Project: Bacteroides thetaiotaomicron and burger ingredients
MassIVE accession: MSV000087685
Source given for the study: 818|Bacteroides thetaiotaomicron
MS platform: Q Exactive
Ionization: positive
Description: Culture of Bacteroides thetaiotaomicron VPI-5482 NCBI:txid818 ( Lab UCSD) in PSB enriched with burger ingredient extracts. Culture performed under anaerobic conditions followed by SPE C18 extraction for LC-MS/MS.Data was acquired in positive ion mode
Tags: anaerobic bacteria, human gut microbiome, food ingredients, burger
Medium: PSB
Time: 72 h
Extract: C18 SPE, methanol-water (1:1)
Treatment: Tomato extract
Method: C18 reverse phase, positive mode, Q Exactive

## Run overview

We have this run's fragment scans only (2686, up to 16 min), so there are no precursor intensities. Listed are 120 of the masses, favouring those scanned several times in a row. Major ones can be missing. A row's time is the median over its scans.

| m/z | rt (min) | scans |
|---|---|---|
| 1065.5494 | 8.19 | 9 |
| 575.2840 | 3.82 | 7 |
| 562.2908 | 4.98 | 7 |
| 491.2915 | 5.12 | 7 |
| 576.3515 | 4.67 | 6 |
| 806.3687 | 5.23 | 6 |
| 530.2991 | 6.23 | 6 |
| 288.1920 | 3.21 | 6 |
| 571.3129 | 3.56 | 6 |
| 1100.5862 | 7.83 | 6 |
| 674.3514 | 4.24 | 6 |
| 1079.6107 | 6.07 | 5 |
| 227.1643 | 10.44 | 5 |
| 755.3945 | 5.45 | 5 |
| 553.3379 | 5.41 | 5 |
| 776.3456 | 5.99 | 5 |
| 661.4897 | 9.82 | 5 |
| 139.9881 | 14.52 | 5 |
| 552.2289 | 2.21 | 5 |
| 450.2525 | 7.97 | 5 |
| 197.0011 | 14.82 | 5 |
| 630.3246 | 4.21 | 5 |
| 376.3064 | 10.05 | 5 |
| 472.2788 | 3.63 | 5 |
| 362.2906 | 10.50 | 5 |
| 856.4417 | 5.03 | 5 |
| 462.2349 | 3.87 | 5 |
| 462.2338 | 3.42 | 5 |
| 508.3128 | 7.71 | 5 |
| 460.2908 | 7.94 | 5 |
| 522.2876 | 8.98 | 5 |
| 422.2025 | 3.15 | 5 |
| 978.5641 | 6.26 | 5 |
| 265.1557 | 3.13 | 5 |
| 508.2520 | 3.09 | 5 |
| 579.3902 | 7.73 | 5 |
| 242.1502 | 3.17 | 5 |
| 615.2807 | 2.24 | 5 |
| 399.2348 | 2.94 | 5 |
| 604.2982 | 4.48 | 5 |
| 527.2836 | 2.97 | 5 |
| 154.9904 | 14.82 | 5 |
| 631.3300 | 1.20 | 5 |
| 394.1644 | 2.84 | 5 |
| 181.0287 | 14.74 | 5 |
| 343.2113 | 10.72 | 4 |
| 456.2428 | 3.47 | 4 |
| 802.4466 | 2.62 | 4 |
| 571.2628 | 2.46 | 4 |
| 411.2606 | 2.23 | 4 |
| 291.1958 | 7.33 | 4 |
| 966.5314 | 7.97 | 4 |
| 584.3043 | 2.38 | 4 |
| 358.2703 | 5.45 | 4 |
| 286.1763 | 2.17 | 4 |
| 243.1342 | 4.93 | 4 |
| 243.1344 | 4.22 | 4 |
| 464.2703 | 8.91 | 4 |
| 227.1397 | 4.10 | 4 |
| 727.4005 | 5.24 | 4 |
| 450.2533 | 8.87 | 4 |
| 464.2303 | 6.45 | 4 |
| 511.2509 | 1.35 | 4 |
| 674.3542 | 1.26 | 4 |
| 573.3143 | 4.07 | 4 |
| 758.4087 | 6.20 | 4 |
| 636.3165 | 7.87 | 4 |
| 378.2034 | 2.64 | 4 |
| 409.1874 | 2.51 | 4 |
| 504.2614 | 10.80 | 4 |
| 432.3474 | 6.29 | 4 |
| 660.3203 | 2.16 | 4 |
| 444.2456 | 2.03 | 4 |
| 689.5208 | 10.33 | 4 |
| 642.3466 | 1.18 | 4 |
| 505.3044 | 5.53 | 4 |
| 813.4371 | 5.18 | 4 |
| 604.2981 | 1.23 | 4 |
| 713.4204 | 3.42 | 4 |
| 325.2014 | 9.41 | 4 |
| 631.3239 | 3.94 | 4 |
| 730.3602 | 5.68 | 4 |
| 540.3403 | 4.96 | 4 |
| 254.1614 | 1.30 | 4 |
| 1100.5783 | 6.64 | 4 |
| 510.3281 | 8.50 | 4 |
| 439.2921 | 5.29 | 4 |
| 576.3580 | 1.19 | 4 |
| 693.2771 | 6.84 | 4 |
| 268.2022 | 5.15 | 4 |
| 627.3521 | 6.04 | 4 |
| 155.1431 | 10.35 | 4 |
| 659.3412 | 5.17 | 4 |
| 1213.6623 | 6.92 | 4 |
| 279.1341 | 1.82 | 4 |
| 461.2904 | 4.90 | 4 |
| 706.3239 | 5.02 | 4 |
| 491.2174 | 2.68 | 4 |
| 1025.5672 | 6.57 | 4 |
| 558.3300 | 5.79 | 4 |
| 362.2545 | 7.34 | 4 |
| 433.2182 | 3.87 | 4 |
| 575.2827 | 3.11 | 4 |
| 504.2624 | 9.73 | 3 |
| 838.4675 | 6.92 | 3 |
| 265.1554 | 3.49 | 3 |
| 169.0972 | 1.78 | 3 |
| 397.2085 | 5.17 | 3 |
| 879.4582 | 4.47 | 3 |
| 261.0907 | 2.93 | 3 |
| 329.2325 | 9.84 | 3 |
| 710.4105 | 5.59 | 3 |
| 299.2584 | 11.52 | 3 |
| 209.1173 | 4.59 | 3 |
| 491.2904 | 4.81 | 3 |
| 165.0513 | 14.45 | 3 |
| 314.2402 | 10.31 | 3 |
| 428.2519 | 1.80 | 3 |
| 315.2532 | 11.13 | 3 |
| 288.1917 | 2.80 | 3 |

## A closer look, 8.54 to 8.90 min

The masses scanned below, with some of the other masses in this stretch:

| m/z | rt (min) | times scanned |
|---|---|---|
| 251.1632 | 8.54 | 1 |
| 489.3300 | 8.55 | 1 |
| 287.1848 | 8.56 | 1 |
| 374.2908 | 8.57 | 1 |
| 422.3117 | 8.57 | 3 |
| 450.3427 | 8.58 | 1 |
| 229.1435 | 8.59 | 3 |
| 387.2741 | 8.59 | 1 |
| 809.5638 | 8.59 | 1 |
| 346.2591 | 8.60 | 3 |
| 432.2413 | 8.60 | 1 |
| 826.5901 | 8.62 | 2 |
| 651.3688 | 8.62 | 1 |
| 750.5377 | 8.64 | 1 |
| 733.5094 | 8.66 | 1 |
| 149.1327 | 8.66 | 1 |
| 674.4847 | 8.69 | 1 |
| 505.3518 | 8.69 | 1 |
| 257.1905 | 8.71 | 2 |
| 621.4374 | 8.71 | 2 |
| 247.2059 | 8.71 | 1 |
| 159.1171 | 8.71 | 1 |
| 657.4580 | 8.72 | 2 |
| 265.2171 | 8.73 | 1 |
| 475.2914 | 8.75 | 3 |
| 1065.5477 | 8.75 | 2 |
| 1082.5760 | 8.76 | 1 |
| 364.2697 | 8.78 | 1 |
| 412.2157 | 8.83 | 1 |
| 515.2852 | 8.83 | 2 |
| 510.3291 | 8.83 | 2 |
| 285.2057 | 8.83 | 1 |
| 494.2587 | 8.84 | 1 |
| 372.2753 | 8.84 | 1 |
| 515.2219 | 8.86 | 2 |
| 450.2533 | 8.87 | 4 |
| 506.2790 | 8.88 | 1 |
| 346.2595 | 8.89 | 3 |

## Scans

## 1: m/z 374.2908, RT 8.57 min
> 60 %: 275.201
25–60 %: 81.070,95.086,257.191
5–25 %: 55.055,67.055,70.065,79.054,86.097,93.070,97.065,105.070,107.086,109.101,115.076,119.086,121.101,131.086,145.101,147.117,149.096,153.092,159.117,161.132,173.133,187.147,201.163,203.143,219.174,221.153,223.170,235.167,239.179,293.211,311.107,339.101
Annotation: Ion C20H40NO5+, likely [M+NH4]+ of C20H36O5; structure open.
Peaks:
  m/z 55.055 C4H7+
  m/z 67.055 C5H7+
  m/z 79.054 C6H7+
  m/z 81.070 C6H9+
  m/z 93.070 C7H9+
  m/z 95.086 C7H11+
  m/z 97.065 C6H9O+
  m/z 105.070 C8H9+
  m/z 107.086 C8H11+
  m/z 109.101 C8H13+
  m/z 115.076 C6H11O2+
  m/z 119.086 C9H11+
  m/z 121.101 C9H13+
  m/z 131.086 C10H11+
  m/z 145.101 C11H13+
  m/z 147.117 C11H15+
  m/z 149.096 C10H13O+
  m/z 153.092 C9H13O2+
  m/z 159.117 C12H15+
  m/z 161.132 C12H17+
  m/z 173.133 C13H17+
  m/z 203.143 C14H19O+
  m/z 257.191 C18H25O+
  m/z 275.201 C18H27O2+
  m/z 293.211 C18H29O3+

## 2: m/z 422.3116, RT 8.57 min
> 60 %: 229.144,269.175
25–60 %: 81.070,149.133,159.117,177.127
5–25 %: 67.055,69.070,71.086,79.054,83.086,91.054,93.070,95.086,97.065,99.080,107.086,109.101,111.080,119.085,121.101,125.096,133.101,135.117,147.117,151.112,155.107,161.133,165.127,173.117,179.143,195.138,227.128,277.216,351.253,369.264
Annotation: Tentative composition C21H44NO7+.
Peaks:
  m/z 67.055 C5H7+
  m/z 69.070 C5H9+
  m/z 71.086 C5H11+
  m/z 79.054 C6H7+
  m/z 81.070 C6H9+
  m/z 83.086 C6H11+
  m/z 91.054 C7H7+
  m/z 93.070 C7H9+
  m/z 95.086 C7H11+
  m/z 97.065 C6H9O+
  m/z 99.080 C6H11O+
  m/z 107.086 C8H11+
  m/z 109.101 C8H13+
  m/z 111.080 C7H11O+
  m/z 119.085 C9H11+
  m/z 121.101 C9H13+
  m/z 125.096 C8H13O+
  m/z 133.101 C10H13+
  m/z 135.117 C10H15+
  m/z 147.117 C11H15+
  m/z 149.133 C11H17+
  m/z 151.112 C10H15O+
  m/z 155.107 C9H15O2+
  m/z 159.117 C12H15+
  m/z 161.133 C12H17+
  m/z 165.127 C11H17O+
  m/z 173.117 C9H17O3+
  m/z 177.127 C12H17O+
  m/z 179.143 C12H19O+
  m/z 195.138 C12H19O2+
  m/z 227.128 C12H19O4+
  m/z 229.144 C12H21O4+
  m/z 277.216 C18H29O2+
  m/z 351.253 C21H35O4+
  m/z 369.264 C21H37O5+ loss of 2 H2O + NH3

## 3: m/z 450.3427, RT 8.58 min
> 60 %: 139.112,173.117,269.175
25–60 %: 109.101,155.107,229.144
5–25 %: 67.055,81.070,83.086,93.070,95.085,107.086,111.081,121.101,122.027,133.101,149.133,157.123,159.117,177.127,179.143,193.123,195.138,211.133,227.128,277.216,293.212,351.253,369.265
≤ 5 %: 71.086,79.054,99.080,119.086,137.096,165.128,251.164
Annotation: Tentative composition C23H48NO7+.
Peaks:
  m/z 67.055 C5H7+
  m/z 71.086 C5H11+
  m/z 79.054 C6H7+
  m/z 81.070 C6H9+
  m/z 83.086 C6H11+
  m/z 93.070 C7H9+
  m/z 95.085 C7H11+
  m/z 99.080 C6H11O+
  m/z 107.086 C8H11+
  m/z 109.101 C8H13+
  m/z 111.081 C7H11O+
  m/z 119.086 C9H11+
  m/z 121.101 C9H13+
  m/z 133.101 C10H13+
  m/z 137.096 C9H13O+
  m/z 139.112 C9H15O+
  m/z 149.133 C11H17+
  m/z 155.107 C9H15O2+
  m/z 157.123 C9H17O2+
  m/z 159.117 C12H15+
  m/z 165.128 C11H17O+
  m/z 173.117 C9H17O3+
  m/z 177.127 C12H17O+
  m/z 179.143 C12H19O+
  m/z 193.123 C12H17O2+
  m/z 195.138 C12H19O2+
  m/z 211.133 C12H19O3+
  m/z 227.128 C12H19O4+
  m/z 229.144 C12H21O4+
  m/z 351.253 C21H35O4+
  m/z 369.265 C21H37O5+

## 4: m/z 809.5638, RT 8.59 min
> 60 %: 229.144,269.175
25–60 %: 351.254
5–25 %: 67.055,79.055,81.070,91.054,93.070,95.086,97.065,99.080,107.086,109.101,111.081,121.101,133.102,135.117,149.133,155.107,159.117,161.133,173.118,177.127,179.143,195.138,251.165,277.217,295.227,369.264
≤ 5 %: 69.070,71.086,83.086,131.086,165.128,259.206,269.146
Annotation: Tentative composition C42H81O14+. Another ion of the same compound would help confirm this.
Peaks:
  m/z 67.055 C5H7+
  m/z 71.086 C5H11+
  m/z 79.055 C6H7+
  m/z 81.070 C6H9+
  m/z 83.086 C6H11+
  m/z 91.054 C7H7+
  m/z 93.070 C7H9+
  m/z 95.086 C7H11+
  m/z 97.065 C6H9O+
  m/z 99.080 C6H11O+
  m/z 107.086 C8H11+
  m/z 109.101 C8H13+
  m/z 111.081 C7H11O+
  m/z 121.101 C9H13+
  m/z 131.086 C10H11+
  m/z 133.102 C10H13+
  m/z 135.117 C10H15+
  m/z 149.133 C11H17+
  m/z 155.107 C9H15O2+
  m/z 159.117 C12H15+
  m/z 161.133 C12H17+
  m/z 173.118 C9H17O3+
  m/z 177.127 C12H17O+
  m/z 179.143 C12H19O+
  m/z 195.138 C12H19O2+
  m/z 229.144 C12H21O4+
  m/z 251.165 C15H23O3+
  m/z 269.175 C15H25O4+
  m/z 277.217 C18H29O2+
  m/z 295.227 C18H31O3+
  m/z 351.254 C21H35O4+
  m/z 369.264 C21H37O5+

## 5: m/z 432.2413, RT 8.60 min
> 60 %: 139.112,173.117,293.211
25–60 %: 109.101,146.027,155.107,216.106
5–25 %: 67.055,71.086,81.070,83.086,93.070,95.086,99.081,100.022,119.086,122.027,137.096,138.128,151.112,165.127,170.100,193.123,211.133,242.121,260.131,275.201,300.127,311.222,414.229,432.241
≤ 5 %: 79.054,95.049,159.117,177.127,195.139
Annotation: Tentative composition C21H38NO6S+. Another ion of the same compound would help confirm this.
Peaks:
  m/z 67.055 C5H7+
  m/z 71.086 C5H11+
  m/z 79.054 C6H7+
  m/z 81.070 C6H9+
  m/z 83.086 C6H11+
  m/z 93.070 C7H9+
  m/z 95.049 C6H7O+
  m/z 95.086 C7H11+
  m/z 99.081 C6H11O+
  m/z 100.022 C4H6NS+
  m/z 109.101 C8H13+
  m/z 119.086 C9H11+
  m/z 122.027 C3H8NO2S+
  m/z 137.096 C9H13O+
  m/z 138.128 C9H16N+
  m/z 139.112 C9H15O+
  m/z 146.027 C5H8NO2S+
  m/z 151.112 C10H15O+
  m/z 155.107 C9H15O2+
  m/z 159.117 C12H15+
  m/z 165.127 C11H17O+
  m/z 170.100 C9H16NS+
  m/z 173.117 C9H17O3+
  m/z 177.127 C12H17O+
  m/z 193.123 C12H17O2+
  m/z 211.133 C12H19O3+
  m/z 216.106 C10H18NO2S+
  m/z 242.121 C12H20NO2S+
  m/z 260.131 C12H22NO3S+
  m/z 275.201 C18H27O2+
  m/z 293.211 C18H29O3+
  m/z 300.127 C14H22NO4S+
  m/z 311.222 C18H31O4+
  m/z 432.241 C21H38NO6S+ precursor

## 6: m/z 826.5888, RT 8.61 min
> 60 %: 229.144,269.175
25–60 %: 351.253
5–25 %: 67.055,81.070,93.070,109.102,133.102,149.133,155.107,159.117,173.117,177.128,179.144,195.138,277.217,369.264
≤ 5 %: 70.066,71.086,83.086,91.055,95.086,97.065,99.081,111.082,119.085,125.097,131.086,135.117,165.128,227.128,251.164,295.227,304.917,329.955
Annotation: Tentatively the lipid MG 18:1;O3 (C21H40O7, [2M+NH4]+). Another ion of the same compound would help confirm this.
Peaks:
  m/z 67.055 C5H7+
  m/z 81.070 C6H9+
  m/z 93.070 C7H9+
  m/z 95.086 C7H11+
  m/z 109.102 C8H13+
  m/z 133.102 C10H13+
  m/z 135.117 C10H15+
  m/z 149.133 C11H17+
  m/z 155.107 C9H15O2+
  m/z 159.117 C12H15+
  m/z 165.128 C11H17O+
  m/z 173.117 C9H17O3+
  m/z 177.128 C12H17O+
  m/z 179.144 C12H19O+
  m/z 195.138 C12H19O2+
  m/z 229.144 C12H21O4+
  m/z 251.164 C15H23O3+
  m/z 269.175 C15H25O4+
  m/z 277.217 C18H29O2+
  m/z 295.227 C18H31O3+
  m/z 351.253 C21H35O4+
  m/z 369.264 C21H37O5+

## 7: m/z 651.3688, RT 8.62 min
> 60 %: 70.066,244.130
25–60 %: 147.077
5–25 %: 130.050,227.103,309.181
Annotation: Tentative composition C31H51N6O9+.
Peaks:
  m/z 70.066 C4H8N+
  m/z 130.050 C5H8NO3+
  m/z 147.077 C5H11N2O3+
  m/z 244.130 C10H18N3O4+
  m/z 309.181 C16H25N2O4+

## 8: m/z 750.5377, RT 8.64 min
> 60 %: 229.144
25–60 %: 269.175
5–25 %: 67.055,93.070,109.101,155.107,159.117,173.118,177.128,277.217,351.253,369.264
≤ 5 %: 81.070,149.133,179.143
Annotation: Ranked ion formulas (unconfirmed): C39H76NO12+, score 0.65. If C39H76NO12+: fragment formulas: 369.264 C21H37O5+, 351.253 C21H35O4+, 277.217 C18H29O2+, 269.175 C15H25O4+, 229.144 C12H21O4+, 177.128 C12H17O+, 173.118 C9H17O3+, 159.117 C12H15+, 155.107 C9H15O2+, 149.133 C11H17+, 109.101 C8H13+, 93.070 C7H9+, 67.055 C5H7+. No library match.

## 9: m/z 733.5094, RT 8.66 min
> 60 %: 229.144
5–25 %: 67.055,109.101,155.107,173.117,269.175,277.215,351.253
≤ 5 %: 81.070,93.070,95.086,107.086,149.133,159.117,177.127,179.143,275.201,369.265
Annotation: Ranked ion formulas (unconfirmed): C39H73O12+, score 0.70. Top candidate: [M+H]+ of C39H72O12. If C39H73O12+: assigned ions: 369.265 C21H37O5+, 351.253 C21H35O4+, 277.215 C18H29O2+, 269.175 C15H25O4+, 229.144 C12H21O4+, 173.117 C9H17O3+, 159.117 C12H15+, 155.107 C9H15O2+, 109.101 C8H13+, 93.070 C7H9+, 81.070 C6H9+, 67.055 C5H7+. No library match.

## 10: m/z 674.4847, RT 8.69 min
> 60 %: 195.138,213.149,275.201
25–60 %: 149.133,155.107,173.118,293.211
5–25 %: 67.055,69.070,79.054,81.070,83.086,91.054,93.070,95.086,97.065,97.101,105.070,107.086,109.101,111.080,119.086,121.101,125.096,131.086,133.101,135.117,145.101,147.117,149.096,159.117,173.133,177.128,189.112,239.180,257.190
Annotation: Ion C36H68NO10+, likely [M+NH4]+ of C36H64O10; structure open.
Peaks:
  m/z 67.055 C5H7+
  m/z 69.070 C5H9+
  m/z 79.054 C6H7+
  m/z 81.070 C6H9+
  m/z 83.086 C6H11+
  m/z 91.054 C7H7+
  m/z 93.070 C7H9+
  m/z 95.086 C7H11+
  m/z 97.065 C6H9O+
  m/z 97.101 C7H13+
  m/z 105.070 C8H9+
  m/z 107.086 C8H11+
  m/z 109.101 C8H13+
  m/z 111.080 C7H11O+
  m/z 119.086 C9H11+
  m/z 121.101 C9H13+
  m/z 125.096 C8H13O+
  m/z 131.086 C10H11+
  m/z 133.101 C10H13+
  m/z 135.117 C10H15+
  m/z 145.101 C11H13+
  m/z 147.117 C11H15+
  m/z 149.096 C10H13O+
  m/z 149.133 C11H17+
  m/z 155.107 C9H15O2+
  m/z 159.117 C12H15+
  m/z 173.118 C9H17O3+
  m/z 173.133 C13H17+
  m/z 177.128 C12H17O+
  m/z 189.112 C9H17O4+
  m/z 195.138 C12H19O2+
  m/z 213.149 C12H21O3+
  m/z 239.180 C18H23+
  m/z 257.190 C18H25O+
  m/z 275.201 C18H27O2+
  m/z 293.211 C18H29O3+

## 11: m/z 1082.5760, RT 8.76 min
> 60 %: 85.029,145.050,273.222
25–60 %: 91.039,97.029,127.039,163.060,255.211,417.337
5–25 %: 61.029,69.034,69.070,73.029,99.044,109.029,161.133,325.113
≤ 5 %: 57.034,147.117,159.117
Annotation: [M+NH4]+ of C51H84O23; a weak lead is CC1CCC2(OC1)OC1CC3C4CCC5CC(OC6OC(CO)C(OC7OC(COC8OC(CO)C(O)C(O)C8O)C(O)C(O)C7OC7OC(CO)C(O)C(O)C7O)C(O)C6O)CCC5(C)C4CCC3(C)C1C2C or something close to it. Likely class: Steroids and steroid derivatives.
Peaks:
  m/z 61.029 C2H5O2+
  m/z 69.034 C4H5O+
  m/z 69.070 C5H9+
  m/z 73.029 C3H5O2+
  m/z 85.029 C4H5O2+
  m/z 91.039 C3H7O3+
  m/z 97.029 C5H5O2+
  m/z 99.044 C5H7O2+
  m/z 109.029 C6H5O2+
  m/z 127.039 C6H7O3+
  m/z 145.050 C6H9O4+
  m/z 147.117 C11H15+
  m/z 161.133 C12H17+
  m/z 163.060 C6H11O5+
  m/z 255.211 C19H27+
  m/z 273.222 C19H29O+
  m/z 325.113 C12H21O10+
  m/z 417.337 C27H45O3+

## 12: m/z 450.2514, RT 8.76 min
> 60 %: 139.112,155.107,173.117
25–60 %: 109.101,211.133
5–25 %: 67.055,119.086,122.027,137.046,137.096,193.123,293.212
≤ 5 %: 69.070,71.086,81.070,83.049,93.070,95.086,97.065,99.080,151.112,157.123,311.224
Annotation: Ion C21H40NO7S+, likely [M+H]+ of C21H39NO7S; structure open.
Peaks:
  m/z 67.055 C5H7+
  m/z 71.086 C5H11+
  m/z 81.070 C6H9+
  m/z 83.049 C5H7O+
  m/z 95.086 C7H11+
  m/z 97.065 C6H9O+
  m/z 109.101 C8H13+
  m/z 119.086 C9H11+
  m/z 122.027 C3H8NO2S+
  m/z 137.096 C9H13O+
  m/z 139.112 C9H15O+
  m/z 151.112 C10H15O+
  m/z 155.107 C9H15O2+
  m/z 157.123 C9H17O2+
  m/z 173.117 C9H17O3+
  m/z 193.123 C12H17O2+
  m/z 211.133 C12H19O3+
  m/z 293.212 C18H29O3+

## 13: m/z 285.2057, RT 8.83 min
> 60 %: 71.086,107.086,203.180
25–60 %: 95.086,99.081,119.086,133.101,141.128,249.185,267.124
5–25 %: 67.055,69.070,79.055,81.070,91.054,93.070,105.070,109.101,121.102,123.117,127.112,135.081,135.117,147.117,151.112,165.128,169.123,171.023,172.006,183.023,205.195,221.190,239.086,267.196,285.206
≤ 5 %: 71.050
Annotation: Ion C16H29O4+, likely [M+H]+ of C16H28O4; structure open.
Peaks:
  m/z 67.055 C5H7+
  m/z 69.070 C5H9+
  m/z 71.050 C4H7O+
  m/z 71.086 C5H11+
  m/z 79.055 C6H7+
  m/z 81.070 C6H9+
  m/z 91.054 C7H7+
  m/z 93.070 C7H9+
  m/z 95.086 C7H11+
  m/z 99.081 C6H11O+
  m/z 105.070 C8H9+
  m/z 107.086 C8H11+
  m/z 109.101 C8H13+
  m/z 119.086 C9H11+
  m/z 121.102 C9H13+
  m/z 123.117 C9H15+
  m/z 127.112 C8H15O+
  m/z 133.101 C10H13+
  m/z 135.081 C9H11O+
  m/z 135.117 C10H15+
  m/z 141.128 C9H17O+
  m/z 147.117 C11H15+
  m/z 151.112 C10H15O+
  m/z 165.128 C11H17O+
  m/z 169.123 C10H17O2+
  m/z 203.180 C15H23+
  m/z 205.195 C15H25+ loss of CH4O4
  m/z 221.190 C15H25O+ loss of CH2O2 + H2O
  m/z 249.185 C16H25O2+ loss of 2 H2O
  m/z 267.196 C16H27O3+ loss of H2O
  m/z 285.206 C16H29O4+ precursor

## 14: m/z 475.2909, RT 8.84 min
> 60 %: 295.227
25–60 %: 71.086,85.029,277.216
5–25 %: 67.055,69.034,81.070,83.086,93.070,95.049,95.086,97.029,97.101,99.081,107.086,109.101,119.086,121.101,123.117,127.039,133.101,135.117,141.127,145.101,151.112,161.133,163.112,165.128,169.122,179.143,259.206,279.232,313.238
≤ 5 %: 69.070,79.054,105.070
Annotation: Tentative composition C24H43O9+.
Peaks:
  m/z 67.055 C5H7+
  m/z 69.034 C4H5O+
  m/z 69.070 C5H9+
  m/z 71.086 C5H11+
  m/z 79.054 C6H7+
  m/z 81.070 C6H9+
  m/z 83.086 C6H11+
  m/z 85.029 C4H5O2+
  m/z 93.070 C7H9+
  m/z 95.049 C6H7O+
  m/z 95.086 C7H11+
  m/z 97.029 C5H5O2+
  m/z 97.101 C7H13+
  m/z 99.081 C6H11O+
  m/z 105.070 C8H9+
  m/z 107.086 C8H11+
  m/z 109.101 C8H13+
  m/z 119.086 C9H11+
  m/z 121.101 C9H13+
  m/z 123.117 C9H15+
  m/z 127.039 C6H7O3+
  m/z 133.101 C10H13+
  m/z 135.117 C10H15+
  m/z 141.127 C9H17O+
  m/z 145.101 C11H13+
  m/z 151.112 C10H15O+
  m/z 161.133 C12H17+
  m/z 163.112 C11H15O+
  m/z 165.128 C11H17O+
  m/z 169.122 C10H17O2+
  m/z 179.143 C12H19O+
  m/z 259.206 C18H27O+
  m/z 277.216 C18H29O2+
  m/z 279.232 C18H31O2+
  m/z 295.227 C18H31O3+
  m/z 313.238 C18H33O4+

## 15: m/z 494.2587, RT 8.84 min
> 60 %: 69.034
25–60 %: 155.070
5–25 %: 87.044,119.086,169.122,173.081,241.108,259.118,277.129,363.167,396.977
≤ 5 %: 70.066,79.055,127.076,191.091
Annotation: Tentative composition C22H40NO11+.
Candidates for C22H36O11 [M+NH4]+, with the chance of each:
  13% CCOC(=O)CC(C)OC(=O)CC(C)OC(=O)CC(C)OC(=O)CC(C)OC(=O)CC(C)O (in silico)
  87% other
Peaks:
  m/z 69.034 C4H5O+
  m/z 87.044 C4H7O2+
  m/z 119.086 C9H11+
  m/z 127.076 C7H11O2+
  m/z 155.070 C8H11O3+
  m/z 169.122 C10H17O2+
  m/z 173.081 C8H13O4+
  m/z 191.091 C8H15O5+
  m/z 241.108 C12H17O5+
  m/z 259.118 C12H19O6+
  m/z 277.129 C12H21O7+

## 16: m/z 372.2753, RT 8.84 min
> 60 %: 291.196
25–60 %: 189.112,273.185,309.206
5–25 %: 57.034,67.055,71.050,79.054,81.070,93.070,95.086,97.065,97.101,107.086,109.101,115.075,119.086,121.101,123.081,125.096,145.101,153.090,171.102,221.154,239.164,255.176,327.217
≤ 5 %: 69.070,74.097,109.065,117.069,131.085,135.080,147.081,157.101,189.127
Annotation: Tentative composition C20H38NO5+. Another ion of the same compound would help confirm this.
Peaks:
  m/z 57.034 C3H5O+
  m/z 67.055 C5H7+
  m/z 69.070 C5H9+
  m/z 71.050 C4H7O+
  m/z 74.097 C4H12N+
  m/z 79.054 C6H7+
  m/z 81.070 C6H9+
  m/z 93.070 C7H9+
  m/z 95.086 C7H11+
  m/z 97.065 C6H9O+
  m/z 97.101 C7H13+
  m/z 107.086 C8H11+
  m/z 109.065 C7H9O+
  m/z 109.101 C8H13+
  m/z 115.075 C6H11O2+
  m/z 119.086 C9H11+
  m/z 121.101 C9H13+
  m/z 123.081 C8H11O+
  m/z 125.096 C8H13O+
  m/z 131.085 C10H11+
  m/z 135.080 C9H11O+
  m/z 145.101 C11H13+
  m/z 147.081 C10H11O+
  m/z 153.090 C9H13O2+
  m/z 157.101 C12H13+
  m/z 171.102 C9H15O3+
  m/z 189.112 C9H17O4+
  m/z 189.127 C13H17O+
  m/z 239.164 C14H23O3+
  m/z 273.185 C18H25O2+
  m/z 291.196 C18H27O3+
  m/z 309.206 C18H29O4+
  m/z 327.217 C18H31O5+ loss of C2H7N

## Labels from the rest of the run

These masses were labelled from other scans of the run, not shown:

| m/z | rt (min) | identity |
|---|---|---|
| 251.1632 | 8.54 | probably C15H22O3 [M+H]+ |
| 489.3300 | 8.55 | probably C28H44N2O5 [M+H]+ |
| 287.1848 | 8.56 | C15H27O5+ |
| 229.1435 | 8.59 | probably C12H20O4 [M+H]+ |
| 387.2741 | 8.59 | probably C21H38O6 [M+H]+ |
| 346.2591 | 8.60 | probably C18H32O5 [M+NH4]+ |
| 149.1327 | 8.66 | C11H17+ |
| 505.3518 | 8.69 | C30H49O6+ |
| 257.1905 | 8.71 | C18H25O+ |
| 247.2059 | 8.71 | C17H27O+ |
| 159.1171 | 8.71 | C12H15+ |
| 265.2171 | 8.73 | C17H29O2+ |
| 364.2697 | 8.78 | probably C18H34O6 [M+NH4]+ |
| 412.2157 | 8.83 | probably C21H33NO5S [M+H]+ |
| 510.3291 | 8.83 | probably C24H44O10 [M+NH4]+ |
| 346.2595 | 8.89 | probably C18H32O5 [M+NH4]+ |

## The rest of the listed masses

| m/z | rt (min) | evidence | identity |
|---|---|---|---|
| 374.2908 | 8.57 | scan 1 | probably C20H36O5 [M+NH4]+ |
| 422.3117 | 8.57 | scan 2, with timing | probably [M+NH4]+ of the molecule that gives 826.5901 (tentatively MG 18:1;O3) |
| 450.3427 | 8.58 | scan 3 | tentatively C23H48NO7+ |
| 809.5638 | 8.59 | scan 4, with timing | probably [2M+H]+ of the molecule that gives 826.5901 (tentatively MG 18:1;O3) |
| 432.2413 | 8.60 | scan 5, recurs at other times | tentatively C21H38NO6S+ (perhaps background, or a peak's tail) |
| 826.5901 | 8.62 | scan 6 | tentatively MG 18:1;O3, C21H40O7 [2M+NH4]+ |
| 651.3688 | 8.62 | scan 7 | tentatively C31H51N6O9+ |
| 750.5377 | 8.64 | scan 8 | unknown |
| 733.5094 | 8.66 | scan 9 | unknown |
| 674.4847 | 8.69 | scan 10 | probably C36H64O10 [M+NH4]+ |
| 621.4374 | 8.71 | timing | probably [M+H-2H2O]+ of the molecule that gives 674.4847 (C36H64O10) |
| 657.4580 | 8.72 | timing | probably [M+H]+ of the molecule that gives 674.4847 (C36H64O10) |
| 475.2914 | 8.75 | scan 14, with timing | probably [M+H-H2O]+ of the molecule that gives 510.3291 (C24H44O10) |
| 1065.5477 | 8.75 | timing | probably [M+H]+ of the molecule that gives 1082.5760 (C51H84O23) |
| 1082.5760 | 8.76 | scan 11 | tentatively CC1CCC2(OC1)OC1CC3C4CCC5CC(OC6OC(CO)C(OC7OC(COC8OC(CO)C(O)C(O)C8O)C(O)C(O)C7OC7OC(CO)C(O)C(O)C7O)C(O)C6O)CCC5(C)C4CCC3(C)C1C2C or an isomer, C51H84O23 [M+NH4]+ |
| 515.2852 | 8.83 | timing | probably [M+Na]+ of the molecule that gives 510.3291 (C24H44O10) |
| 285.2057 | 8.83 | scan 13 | probably C16H28O4 [M+H]+ |
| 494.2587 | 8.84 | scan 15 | tentatively C22H40NO11+ |
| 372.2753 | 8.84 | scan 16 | tentatively C20H38NO5+ |
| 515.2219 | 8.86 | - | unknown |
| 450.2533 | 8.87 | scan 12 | probably C21H39NO7S [M+H]+ |
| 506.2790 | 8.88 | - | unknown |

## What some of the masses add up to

- At 8.62 min, 3 masses probably come from one molecule, tentatively MG 18:1;O3 (C21H40O7): 826.5901 [2M+NH4]+, 422.3117 [M+NH4]+ and 809.5638 [2M+H]+.
- At 8.69 min, 3 masses probably come from one molecule, C36H64O10: 674.4847 [M+NH4]+, 657.4580 [M+H]+ and 621.4374 [M+H-2H2O]+.
- At 8.76 min, 2 masses probably come from one molecule, tentatively CC1CCC2(OC1)OC1CC3C4CCC5CC(OC6OC(CO)C(OC7OC(COC8OC(CO)C(O)C(O)C8O)C(O)C(O)C7OC7OC(CO)C(O)C(O)C7O)C(O)C6O)CCC5(C)C4CCC3(C)C1C2C or an isomer (C51H84O23): 1082.5760 [M+NH4]+ and 1065.5477 [M+H]+.
- At 8.83 min, 3 masses probably come from one molecule, C24H44O10: 510.3291 [M+NH4]+, 515.2852 [M+Na]+ and 475.2914 [M+H-H2O]+.